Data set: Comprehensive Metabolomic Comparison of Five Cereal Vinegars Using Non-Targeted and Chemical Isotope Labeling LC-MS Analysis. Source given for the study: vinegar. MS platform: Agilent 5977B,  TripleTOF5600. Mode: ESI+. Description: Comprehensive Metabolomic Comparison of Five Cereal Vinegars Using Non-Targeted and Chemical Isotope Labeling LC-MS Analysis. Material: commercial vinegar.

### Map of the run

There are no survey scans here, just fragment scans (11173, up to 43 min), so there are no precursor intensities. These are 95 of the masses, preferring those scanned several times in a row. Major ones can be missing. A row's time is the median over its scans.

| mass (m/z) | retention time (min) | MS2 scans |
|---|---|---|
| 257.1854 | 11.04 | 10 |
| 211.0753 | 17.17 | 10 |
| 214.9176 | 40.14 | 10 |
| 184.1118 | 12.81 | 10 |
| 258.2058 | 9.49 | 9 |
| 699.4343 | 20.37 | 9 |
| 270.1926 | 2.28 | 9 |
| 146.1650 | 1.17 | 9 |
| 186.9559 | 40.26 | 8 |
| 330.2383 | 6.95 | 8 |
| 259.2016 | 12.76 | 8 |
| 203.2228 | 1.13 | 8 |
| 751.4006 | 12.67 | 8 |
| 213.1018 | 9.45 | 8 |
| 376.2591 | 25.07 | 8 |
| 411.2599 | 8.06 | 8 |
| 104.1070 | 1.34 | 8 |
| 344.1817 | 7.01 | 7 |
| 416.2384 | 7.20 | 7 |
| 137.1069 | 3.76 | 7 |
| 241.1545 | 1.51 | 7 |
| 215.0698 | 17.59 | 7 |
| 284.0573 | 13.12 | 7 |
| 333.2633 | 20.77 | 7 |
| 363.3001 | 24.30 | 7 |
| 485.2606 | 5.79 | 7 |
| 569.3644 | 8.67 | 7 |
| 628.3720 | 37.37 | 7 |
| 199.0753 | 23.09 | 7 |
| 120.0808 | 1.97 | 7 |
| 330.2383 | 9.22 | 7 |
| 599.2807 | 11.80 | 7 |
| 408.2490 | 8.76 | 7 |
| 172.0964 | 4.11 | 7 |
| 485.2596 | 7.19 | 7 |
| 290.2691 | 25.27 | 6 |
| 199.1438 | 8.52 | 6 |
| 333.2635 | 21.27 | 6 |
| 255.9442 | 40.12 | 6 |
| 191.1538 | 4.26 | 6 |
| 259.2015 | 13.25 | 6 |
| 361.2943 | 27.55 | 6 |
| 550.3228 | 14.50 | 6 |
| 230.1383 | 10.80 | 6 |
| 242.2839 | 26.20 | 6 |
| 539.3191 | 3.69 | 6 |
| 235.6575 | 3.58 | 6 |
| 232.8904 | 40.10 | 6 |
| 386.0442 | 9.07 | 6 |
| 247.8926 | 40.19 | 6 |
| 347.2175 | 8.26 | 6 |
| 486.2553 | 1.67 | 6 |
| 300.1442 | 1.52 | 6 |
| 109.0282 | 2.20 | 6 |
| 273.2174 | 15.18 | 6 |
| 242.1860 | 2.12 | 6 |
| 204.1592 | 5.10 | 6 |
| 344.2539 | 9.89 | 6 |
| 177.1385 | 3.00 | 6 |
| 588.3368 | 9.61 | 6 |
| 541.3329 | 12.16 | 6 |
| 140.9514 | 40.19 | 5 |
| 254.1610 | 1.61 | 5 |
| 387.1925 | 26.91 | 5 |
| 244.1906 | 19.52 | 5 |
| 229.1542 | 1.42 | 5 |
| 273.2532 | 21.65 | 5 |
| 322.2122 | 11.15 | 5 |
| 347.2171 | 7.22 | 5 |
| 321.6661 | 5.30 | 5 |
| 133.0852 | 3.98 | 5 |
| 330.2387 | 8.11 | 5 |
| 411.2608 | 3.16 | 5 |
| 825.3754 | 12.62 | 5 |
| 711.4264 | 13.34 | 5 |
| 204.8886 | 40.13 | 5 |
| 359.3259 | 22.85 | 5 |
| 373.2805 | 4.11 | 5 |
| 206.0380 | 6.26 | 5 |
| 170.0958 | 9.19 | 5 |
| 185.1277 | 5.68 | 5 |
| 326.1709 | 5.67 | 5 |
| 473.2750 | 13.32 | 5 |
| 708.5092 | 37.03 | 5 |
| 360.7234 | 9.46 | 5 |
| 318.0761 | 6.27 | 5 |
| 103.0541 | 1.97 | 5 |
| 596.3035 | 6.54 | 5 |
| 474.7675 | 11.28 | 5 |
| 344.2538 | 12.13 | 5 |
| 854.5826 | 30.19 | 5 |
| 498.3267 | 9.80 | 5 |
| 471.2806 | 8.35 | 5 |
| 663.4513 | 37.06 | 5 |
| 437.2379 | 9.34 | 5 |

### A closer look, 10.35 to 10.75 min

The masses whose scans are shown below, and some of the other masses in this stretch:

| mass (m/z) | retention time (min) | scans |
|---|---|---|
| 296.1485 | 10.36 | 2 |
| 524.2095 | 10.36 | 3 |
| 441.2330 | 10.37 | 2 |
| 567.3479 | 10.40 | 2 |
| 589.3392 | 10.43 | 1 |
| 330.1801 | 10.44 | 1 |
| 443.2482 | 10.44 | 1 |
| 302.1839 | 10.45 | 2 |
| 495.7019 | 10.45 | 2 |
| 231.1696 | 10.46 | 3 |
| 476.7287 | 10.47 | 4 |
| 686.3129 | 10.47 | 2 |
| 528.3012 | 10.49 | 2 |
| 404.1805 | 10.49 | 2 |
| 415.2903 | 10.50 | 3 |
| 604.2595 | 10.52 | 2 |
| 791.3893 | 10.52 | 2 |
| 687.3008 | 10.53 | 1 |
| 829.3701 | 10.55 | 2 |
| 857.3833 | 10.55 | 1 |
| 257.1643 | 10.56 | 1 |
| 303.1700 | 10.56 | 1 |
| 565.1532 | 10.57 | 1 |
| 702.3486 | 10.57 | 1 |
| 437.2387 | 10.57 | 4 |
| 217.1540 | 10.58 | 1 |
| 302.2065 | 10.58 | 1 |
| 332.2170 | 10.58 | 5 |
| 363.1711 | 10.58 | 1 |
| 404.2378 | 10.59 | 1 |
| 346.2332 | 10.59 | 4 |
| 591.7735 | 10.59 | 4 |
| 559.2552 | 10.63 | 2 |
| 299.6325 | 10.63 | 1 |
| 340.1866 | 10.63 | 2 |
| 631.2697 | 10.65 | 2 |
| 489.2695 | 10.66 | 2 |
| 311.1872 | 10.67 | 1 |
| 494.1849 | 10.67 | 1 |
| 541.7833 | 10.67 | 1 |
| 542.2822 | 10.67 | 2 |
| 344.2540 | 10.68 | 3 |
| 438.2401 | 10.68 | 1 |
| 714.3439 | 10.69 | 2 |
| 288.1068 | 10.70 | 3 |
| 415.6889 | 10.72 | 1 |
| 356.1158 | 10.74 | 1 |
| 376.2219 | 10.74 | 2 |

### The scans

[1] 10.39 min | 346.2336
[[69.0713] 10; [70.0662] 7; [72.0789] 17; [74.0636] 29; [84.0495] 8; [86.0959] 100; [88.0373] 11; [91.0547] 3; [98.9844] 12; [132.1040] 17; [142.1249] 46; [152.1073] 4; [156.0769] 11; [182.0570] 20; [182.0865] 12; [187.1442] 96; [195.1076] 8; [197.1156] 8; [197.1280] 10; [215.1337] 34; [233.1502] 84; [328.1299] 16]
Fragments with one fitting formula: 86.0959 C5H12N+, 70.0662 C4H8N+. Possible markers: 86.0959 (leucine or isoleucine immonium).

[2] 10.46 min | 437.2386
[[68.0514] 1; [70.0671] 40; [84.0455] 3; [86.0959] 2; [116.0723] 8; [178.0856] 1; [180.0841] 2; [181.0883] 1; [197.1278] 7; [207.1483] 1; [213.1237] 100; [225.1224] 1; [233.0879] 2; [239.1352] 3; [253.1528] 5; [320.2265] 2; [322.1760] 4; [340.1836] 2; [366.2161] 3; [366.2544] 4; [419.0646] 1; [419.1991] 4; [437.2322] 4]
Ion C21H33N4O6+, likely [M+H]+ of C21H32N4O6; structure open. (p = 0.97). Class: Polypeptides.
Structure candidates for C21H32N4O6 [M+H]+, most likely first:
CCC(C)C(NC(=O)C1CCC(=O)N1)C(=O)N1CCCC1C(=O)N1CCCC1C(=O)O (in silico): 0.07
CC(C)CC(NC(=O)C1CCC(=O)N1)C(=O)N1CCCC1C(=O)N1CCCC1C(=O)O (in silico): 0.04
something else: 0.89
Peaks:
322.1760 C16H24N3O4+ (C5H9NO2 lost)
213.1237 C10H17N2O3+
197.1278 C10H17N2O2+

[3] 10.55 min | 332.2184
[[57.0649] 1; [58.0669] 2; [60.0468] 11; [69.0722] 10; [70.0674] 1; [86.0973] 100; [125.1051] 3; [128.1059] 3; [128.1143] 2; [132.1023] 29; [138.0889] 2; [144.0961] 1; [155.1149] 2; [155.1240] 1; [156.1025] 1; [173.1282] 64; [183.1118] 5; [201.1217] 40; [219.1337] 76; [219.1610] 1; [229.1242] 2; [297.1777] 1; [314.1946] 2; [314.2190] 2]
Ion C15H30N3O5+, likely [M+H]+ of C15H29N3O5; structure open. (p = 1.00).
Structure candidates for C15H29N3O5 [M+H]+, most likely first:
Ile-Ser-Ile, CCC(C)C(N)C(=O)NC(CO)C(=O)NC(C(=O)O)C(C)CC: 0.11
Leu-Ser-Leu, CC(C)CC(N)C(=O)NC(CO)C(=O)NC(CC(C)C)C(=O)O: 0.06
Ile-Ser-Leu, CCC(C)C(N)C(=O)NC(CO)C(=O)NC(CC(C)C)C(=O)O: 0.04
Leu-Ser-Ile, CCC(C)C(NC(=O)C(CO)NC(=O)C(N)CC(C)C)C(=O)O: 0.04
something else: 0.75
Peaks:
219.1337 C9H19N2O4+ (C6H11NO lost)
183.1118 C9H15N2O2+ (C6H15NO3 lost)
173.1282 C8H17N2O2+ (C7H13NO3 lost)
132.1023 C6H14NO2+
86.0973 C5H12N+

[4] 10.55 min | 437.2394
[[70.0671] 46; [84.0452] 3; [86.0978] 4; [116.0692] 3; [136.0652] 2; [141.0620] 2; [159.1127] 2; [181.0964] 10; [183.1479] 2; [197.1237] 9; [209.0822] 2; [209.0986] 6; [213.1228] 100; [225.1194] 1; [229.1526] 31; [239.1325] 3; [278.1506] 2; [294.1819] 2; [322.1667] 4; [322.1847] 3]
Ion C21H33N4O6+, likely [M+H]+ of C21H32N4O6; structure open. (p = 0.94). Class: Polypeptides.
Structure candidates for C21H32N4O6 [M+H]+, most likely first:
CCC(C)C(NC(=O)C1CCC(=O)N1)C(=O)N1CCCC1C(=O)N1CCCC1C(=O)O (in silico): 0.07
CC(C)CC(NC(=O)C1CCC(=O)N1)C(=O)N1CCCC1C(=O)N1CCCC1C(=O)O (in silico): 0.04
something else: 0.89
Peaks:
322.1667 C17H24NO5+ (C4H9N3O lost)
213.1228 C10H17N2O3+
197.1237 C5H17N4O4+
181.0964 C9H13N2O2+

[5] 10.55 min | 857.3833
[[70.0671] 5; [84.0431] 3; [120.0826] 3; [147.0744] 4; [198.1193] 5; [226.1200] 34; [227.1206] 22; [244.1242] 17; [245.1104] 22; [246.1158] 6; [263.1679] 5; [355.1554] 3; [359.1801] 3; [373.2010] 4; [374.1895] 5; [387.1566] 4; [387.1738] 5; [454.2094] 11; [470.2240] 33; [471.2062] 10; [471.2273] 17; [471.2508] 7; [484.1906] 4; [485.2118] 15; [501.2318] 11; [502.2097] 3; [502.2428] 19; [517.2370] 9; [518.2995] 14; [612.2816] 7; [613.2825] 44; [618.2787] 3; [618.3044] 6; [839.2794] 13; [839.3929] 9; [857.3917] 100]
Unassigned.

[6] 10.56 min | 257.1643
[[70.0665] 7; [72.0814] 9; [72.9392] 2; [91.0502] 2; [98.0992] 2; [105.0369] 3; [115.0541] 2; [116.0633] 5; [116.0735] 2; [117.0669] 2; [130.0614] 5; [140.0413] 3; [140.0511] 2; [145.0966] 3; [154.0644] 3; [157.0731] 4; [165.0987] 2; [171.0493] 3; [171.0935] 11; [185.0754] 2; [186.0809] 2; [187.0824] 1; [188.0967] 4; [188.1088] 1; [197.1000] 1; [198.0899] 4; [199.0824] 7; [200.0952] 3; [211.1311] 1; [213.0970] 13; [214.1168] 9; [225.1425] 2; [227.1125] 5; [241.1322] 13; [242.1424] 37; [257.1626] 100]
Fragments with one fitting formula: 115.0541 C9H7+, 72.0814 C4H10N+.

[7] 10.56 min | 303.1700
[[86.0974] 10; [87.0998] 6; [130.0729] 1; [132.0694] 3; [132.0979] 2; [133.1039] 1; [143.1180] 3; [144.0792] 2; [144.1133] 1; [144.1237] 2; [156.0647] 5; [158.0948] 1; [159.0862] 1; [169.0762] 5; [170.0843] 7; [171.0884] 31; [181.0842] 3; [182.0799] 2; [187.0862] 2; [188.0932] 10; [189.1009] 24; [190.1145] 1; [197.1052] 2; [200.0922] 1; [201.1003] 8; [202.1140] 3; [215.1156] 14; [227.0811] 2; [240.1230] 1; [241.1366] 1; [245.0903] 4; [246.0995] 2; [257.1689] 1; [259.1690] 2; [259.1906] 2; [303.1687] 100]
Reads as calcium adduct ion (CaC14H28N2ONa+). (p = 0.53)

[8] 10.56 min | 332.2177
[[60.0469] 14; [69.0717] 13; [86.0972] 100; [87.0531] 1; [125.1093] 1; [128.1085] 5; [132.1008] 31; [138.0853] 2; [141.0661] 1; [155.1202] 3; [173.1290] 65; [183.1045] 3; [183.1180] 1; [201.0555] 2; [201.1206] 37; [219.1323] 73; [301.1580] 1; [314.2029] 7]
Ion formula probably C15H30N3O5+. Another ion of the same compound would help confirm this.

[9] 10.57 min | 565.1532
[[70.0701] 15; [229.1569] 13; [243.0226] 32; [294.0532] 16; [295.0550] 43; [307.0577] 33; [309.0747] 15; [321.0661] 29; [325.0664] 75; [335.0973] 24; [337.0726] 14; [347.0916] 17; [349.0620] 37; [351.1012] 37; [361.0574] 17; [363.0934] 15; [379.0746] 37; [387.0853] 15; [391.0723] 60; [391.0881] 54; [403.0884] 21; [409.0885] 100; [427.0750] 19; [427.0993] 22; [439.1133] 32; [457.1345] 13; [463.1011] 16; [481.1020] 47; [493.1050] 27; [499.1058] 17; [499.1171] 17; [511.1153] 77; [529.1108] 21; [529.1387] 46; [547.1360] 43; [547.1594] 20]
Ion C26H29O14+, likely [M+H]+ of C26H28O14; structure open.

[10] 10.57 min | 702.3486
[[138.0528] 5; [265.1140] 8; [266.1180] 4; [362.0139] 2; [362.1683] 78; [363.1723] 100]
Candidate ion formulas, none certain: C37H52NO12+, score 0.12.

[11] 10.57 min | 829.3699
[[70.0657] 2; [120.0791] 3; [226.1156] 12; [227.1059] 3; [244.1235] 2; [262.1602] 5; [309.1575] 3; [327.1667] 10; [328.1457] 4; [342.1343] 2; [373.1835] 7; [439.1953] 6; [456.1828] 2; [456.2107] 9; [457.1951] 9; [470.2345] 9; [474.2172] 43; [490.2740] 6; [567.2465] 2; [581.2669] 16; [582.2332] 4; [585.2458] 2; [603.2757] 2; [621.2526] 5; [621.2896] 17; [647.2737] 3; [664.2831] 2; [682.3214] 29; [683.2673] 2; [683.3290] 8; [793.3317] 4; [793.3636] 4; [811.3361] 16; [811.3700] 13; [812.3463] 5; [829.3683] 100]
Neutral losses: NH3 to 812.3463. Fragments with one fitting formula: 70.0657 C4H8N+.

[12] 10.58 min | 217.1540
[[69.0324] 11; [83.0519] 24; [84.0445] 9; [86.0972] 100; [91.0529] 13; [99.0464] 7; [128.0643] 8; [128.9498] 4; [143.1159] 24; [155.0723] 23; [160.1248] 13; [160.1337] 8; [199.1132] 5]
Ion formula probably C10H21N2O3+. This spectrum alone may not be enough to confirm it. (p = 0.82).
Peaks:
160.1337 C8H18NO2+ (C2H3NO lost)
86.0972 C5H12N+ (C5H9NO3 lost)
84.0445 C4H6NO+ (C6H15NO2 lost)
69.0324 C4H5O+ (C6H16N2O2 lost)

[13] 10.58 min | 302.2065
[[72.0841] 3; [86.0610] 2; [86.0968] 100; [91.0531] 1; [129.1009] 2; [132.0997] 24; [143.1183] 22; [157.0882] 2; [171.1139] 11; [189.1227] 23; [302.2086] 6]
Ion C14H28N3O4+, likely [M+H]+ of C14H27N3O4; structure open. (p = 0.97).
Structure candidates for C14H27N3O4 [M+H]+, most likely first:
CC(C)CC(N)C(=O)NCC(=O)NC(CC(C)C)C(=O)O: 0.13
Leu-Gly-Ile, CCC(C)C(NC(=O)CNC(=O)C(N)CC(C)C)C(=O)O: 0.08
Ile-Gly-Leu, CCC(C)C(N)C(=O)NCC(=O)NC(CC(C)C)C(=O)O: 0.07
Ile-Gly-Ile, CCC(C)C(N)C(=O)NCC(=O)NC(C(=O)O)C(C)CC: 0.05
something else: 0.67
Peaks:
302.2086 precursor
189.1227 C8H17N2O3+ (C6H11NO lost)
171.1139 C8H15N2O2+ (C6H13NO2 lost)
143.1183 C7H15N2O+ (C7H13NO3 lost)
86.0968 C5H12N+

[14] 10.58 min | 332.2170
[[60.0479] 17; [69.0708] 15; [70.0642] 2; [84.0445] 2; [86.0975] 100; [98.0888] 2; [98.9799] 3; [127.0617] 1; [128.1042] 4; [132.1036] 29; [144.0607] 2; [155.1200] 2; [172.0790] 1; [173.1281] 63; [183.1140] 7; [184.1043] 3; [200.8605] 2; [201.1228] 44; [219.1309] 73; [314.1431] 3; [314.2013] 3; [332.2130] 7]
Ion C15H30N3O5+, likely [M+H]+ of C15H29N3O5; structure open. (p = 0.99).
Structure candidates for C15H29N3O5 [M+H]+, most likely first:
Ile-Ser-Ile, CCC(C)C(N)C(=O)NC(CO)C(=O)NC(C(=O)O)C(C)CC: 0.11
Leu-Ser-Leu, CC(C)CC(N)C(=O)NC(CO)C(=O)NC(CC(C)C)C(=O)O: 0.06
Ile-Ser-Leu, CCC(C)C(N)C(=O)NC(CO)C(=O)NC(CC(C)C)C(=O)O: 0.04
Leu-Ser-Ile, CCC(C)C(NC(=O)C(CO)NC(=O)C(N)CC(C)C)C(=O)O: 0.04
something else: 0.75
Peaks:
201.1228 C9H17N2O3+ (C6H13NO2 lost)
183.1140 C9H15N2O2+ (C6H15NO3 lost)
173.1281 C8H17N2O2+ (C7H13NO3 lost)
86.0975 C5H12N+
69.0708 C5H9+

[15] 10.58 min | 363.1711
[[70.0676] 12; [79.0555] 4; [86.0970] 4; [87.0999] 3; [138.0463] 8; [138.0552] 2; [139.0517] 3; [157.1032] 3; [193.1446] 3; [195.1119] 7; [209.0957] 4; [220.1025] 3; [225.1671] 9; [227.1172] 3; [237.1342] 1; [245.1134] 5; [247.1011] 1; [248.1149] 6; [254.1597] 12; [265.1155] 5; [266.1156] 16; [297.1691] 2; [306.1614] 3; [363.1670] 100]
Fragments with one fitting formula: 86.0970 C5H12N+, 79.0555 C6H7+. Possible markers: 86.0970 (leucine or isoleucine immonium).

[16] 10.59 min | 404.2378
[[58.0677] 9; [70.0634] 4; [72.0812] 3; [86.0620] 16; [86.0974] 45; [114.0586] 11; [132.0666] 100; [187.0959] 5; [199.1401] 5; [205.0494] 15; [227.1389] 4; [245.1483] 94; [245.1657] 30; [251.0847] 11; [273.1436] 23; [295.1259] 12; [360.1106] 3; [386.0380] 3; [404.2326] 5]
Ion formula probably C18H34N3O7+. (p = 0.60).
Peaks:
273.1436 C12H21N2O5+ (C6H13NO2 lost)
245.1657 C15H21N2O+
245.1483 C11H21N2O4+ (C7H13NO3 lost)
205.0494 C11H9O4+
187.0959 C9H15O4+
132.0666 C5H10NO3+
86.0974 C5H12N+

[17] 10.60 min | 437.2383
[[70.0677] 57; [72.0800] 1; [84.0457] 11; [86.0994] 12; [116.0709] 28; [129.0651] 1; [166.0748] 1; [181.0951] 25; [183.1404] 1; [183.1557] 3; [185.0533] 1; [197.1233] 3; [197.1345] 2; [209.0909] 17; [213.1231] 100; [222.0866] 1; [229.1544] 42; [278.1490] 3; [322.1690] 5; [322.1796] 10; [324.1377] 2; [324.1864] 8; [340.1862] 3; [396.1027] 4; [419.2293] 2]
Ion C21H33N4O6+, likely [M+H]+ of C21H32N4O6; structure open. (p = 0.98). Class: Polypeptides.
Peaks:
229.1544 C11H21N2O3+
213.1231 C10H17N2O3+
209.0909 C10H13N2O3+
116.0709 C5H10NO2+
84.0457 C4H6NO+

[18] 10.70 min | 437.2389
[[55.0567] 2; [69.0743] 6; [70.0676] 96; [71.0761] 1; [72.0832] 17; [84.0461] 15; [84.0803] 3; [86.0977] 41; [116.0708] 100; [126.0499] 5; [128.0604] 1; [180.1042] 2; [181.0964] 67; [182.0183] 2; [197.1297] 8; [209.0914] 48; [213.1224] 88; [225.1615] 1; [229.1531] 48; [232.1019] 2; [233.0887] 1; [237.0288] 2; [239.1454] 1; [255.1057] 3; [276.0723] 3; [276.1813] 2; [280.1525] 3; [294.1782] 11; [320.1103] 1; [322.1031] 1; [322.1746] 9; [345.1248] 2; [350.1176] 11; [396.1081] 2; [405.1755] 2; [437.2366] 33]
Ion C21H33N4O6+, likely [M+H]+ of C21H32N4O6; structure open. (p = 0.98). Class: Polypeptides.
Peaks:
437.2366 precursor
322.1746 C16H24N3O4+ (C5H9NO2 lost)
213.1224 C10H17N2O3+
209.0914 C10H13N2O3+
197.1297 C10H17N2O2+
181.0964 C9H13N2O2+
116.0708 C5H10NO2+
86.0977 C5H12N+

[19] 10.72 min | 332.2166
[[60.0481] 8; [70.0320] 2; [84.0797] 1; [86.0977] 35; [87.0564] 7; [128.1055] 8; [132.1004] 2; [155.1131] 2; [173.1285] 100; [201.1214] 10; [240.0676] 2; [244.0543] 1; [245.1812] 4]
Ion C15H30N3O5+, likely [M+H]+ of C15H29N3O5; structure open. This scan alone may not settle the call. (p = 0.92).
Structure candidates for C15H29N3O5 [M+H]+, most likely first:
Ile-Ser-Ile, CCC(C)C(N)C(=O)NC(CO)C(=O)NC(C(=O)O)C(C)CC: 0.10
Leu-Ser-Leu, CC(C)CC(N)C(=O)NC(CO)C(=O)NC(CC(C)C)C(=O)O: 0.05
Ile-Ser-Leu, CCC(C)C(N)C(=O)NC(CO)C(=O)NC(CC(C)C)C(=O)O: 0.04
Leu-Ser-Ile, CCC(C)C(NC(=O)C(CO)NC(=O)C(N)CC(C)C)C(=O)O: 0.04
something else: 0.77
Peaks:
173.1285 C8H17N2O2+ (C7H13NO3 lost)
87.0564 C3H7N2O+
86.0977 C5H12N+

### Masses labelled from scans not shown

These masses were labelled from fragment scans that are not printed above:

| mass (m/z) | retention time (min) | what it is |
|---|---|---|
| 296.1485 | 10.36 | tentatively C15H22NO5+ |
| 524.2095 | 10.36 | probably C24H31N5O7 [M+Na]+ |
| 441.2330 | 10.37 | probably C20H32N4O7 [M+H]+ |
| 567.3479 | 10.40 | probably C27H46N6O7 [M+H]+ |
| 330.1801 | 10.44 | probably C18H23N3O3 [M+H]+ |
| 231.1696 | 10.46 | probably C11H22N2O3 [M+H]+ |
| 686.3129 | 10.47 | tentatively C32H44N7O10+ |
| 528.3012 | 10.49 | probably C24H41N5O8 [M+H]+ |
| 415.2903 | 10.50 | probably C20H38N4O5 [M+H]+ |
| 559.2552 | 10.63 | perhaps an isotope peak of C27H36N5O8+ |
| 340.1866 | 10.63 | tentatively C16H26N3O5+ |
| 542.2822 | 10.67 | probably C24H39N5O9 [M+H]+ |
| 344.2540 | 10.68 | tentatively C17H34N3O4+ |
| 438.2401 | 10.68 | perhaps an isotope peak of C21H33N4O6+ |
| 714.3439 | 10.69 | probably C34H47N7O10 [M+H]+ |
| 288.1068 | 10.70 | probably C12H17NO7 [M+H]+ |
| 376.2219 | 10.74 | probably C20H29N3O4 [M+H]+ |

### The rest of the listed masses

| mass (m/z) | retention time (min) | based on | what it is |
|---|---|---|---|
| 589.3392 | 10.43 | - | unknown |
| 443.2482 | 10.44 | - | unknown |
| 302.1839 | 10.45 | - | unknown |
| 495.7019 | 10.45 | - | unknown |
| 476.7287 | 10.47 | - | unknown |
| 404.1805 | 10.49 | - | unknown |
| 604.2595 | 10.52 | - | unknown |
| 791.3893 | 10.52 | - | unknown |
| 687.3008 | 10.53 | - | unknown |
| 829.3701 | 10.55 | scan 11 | unknown |
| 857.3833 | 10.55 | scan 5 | unknown |
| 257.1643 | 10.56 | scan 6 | unknown |
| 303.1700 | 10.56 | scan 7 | probably a calcium adduct ion |
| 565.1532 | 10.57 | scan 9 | probably C26H28O14 [M+H]+ |
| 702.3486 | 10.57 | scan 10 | unknown |
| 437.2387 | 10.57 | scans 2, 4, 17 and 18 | probably C21H32N4O6 [M+H]+ |
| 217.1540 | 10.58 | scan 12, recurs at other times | tentatively C10H21N2O3+ (perhaps background, or a peak's tail) |
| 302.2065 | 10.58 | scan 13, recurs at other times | probably C14H27N3O4 [M+H]+ (perhaps background, or a peak's tail) |
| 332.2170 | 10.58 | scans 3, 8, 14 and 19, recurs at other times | probably C15H29N3O5 [M+H]+ (perhaps background, or a peak's tail) |
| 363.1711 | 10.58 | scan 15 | unknown |
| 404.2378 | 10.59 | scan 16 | tentatively C18H34N3O7+ |
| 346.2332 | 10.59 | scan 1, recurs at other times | unknown (perhaps background, or a peak's tail) |
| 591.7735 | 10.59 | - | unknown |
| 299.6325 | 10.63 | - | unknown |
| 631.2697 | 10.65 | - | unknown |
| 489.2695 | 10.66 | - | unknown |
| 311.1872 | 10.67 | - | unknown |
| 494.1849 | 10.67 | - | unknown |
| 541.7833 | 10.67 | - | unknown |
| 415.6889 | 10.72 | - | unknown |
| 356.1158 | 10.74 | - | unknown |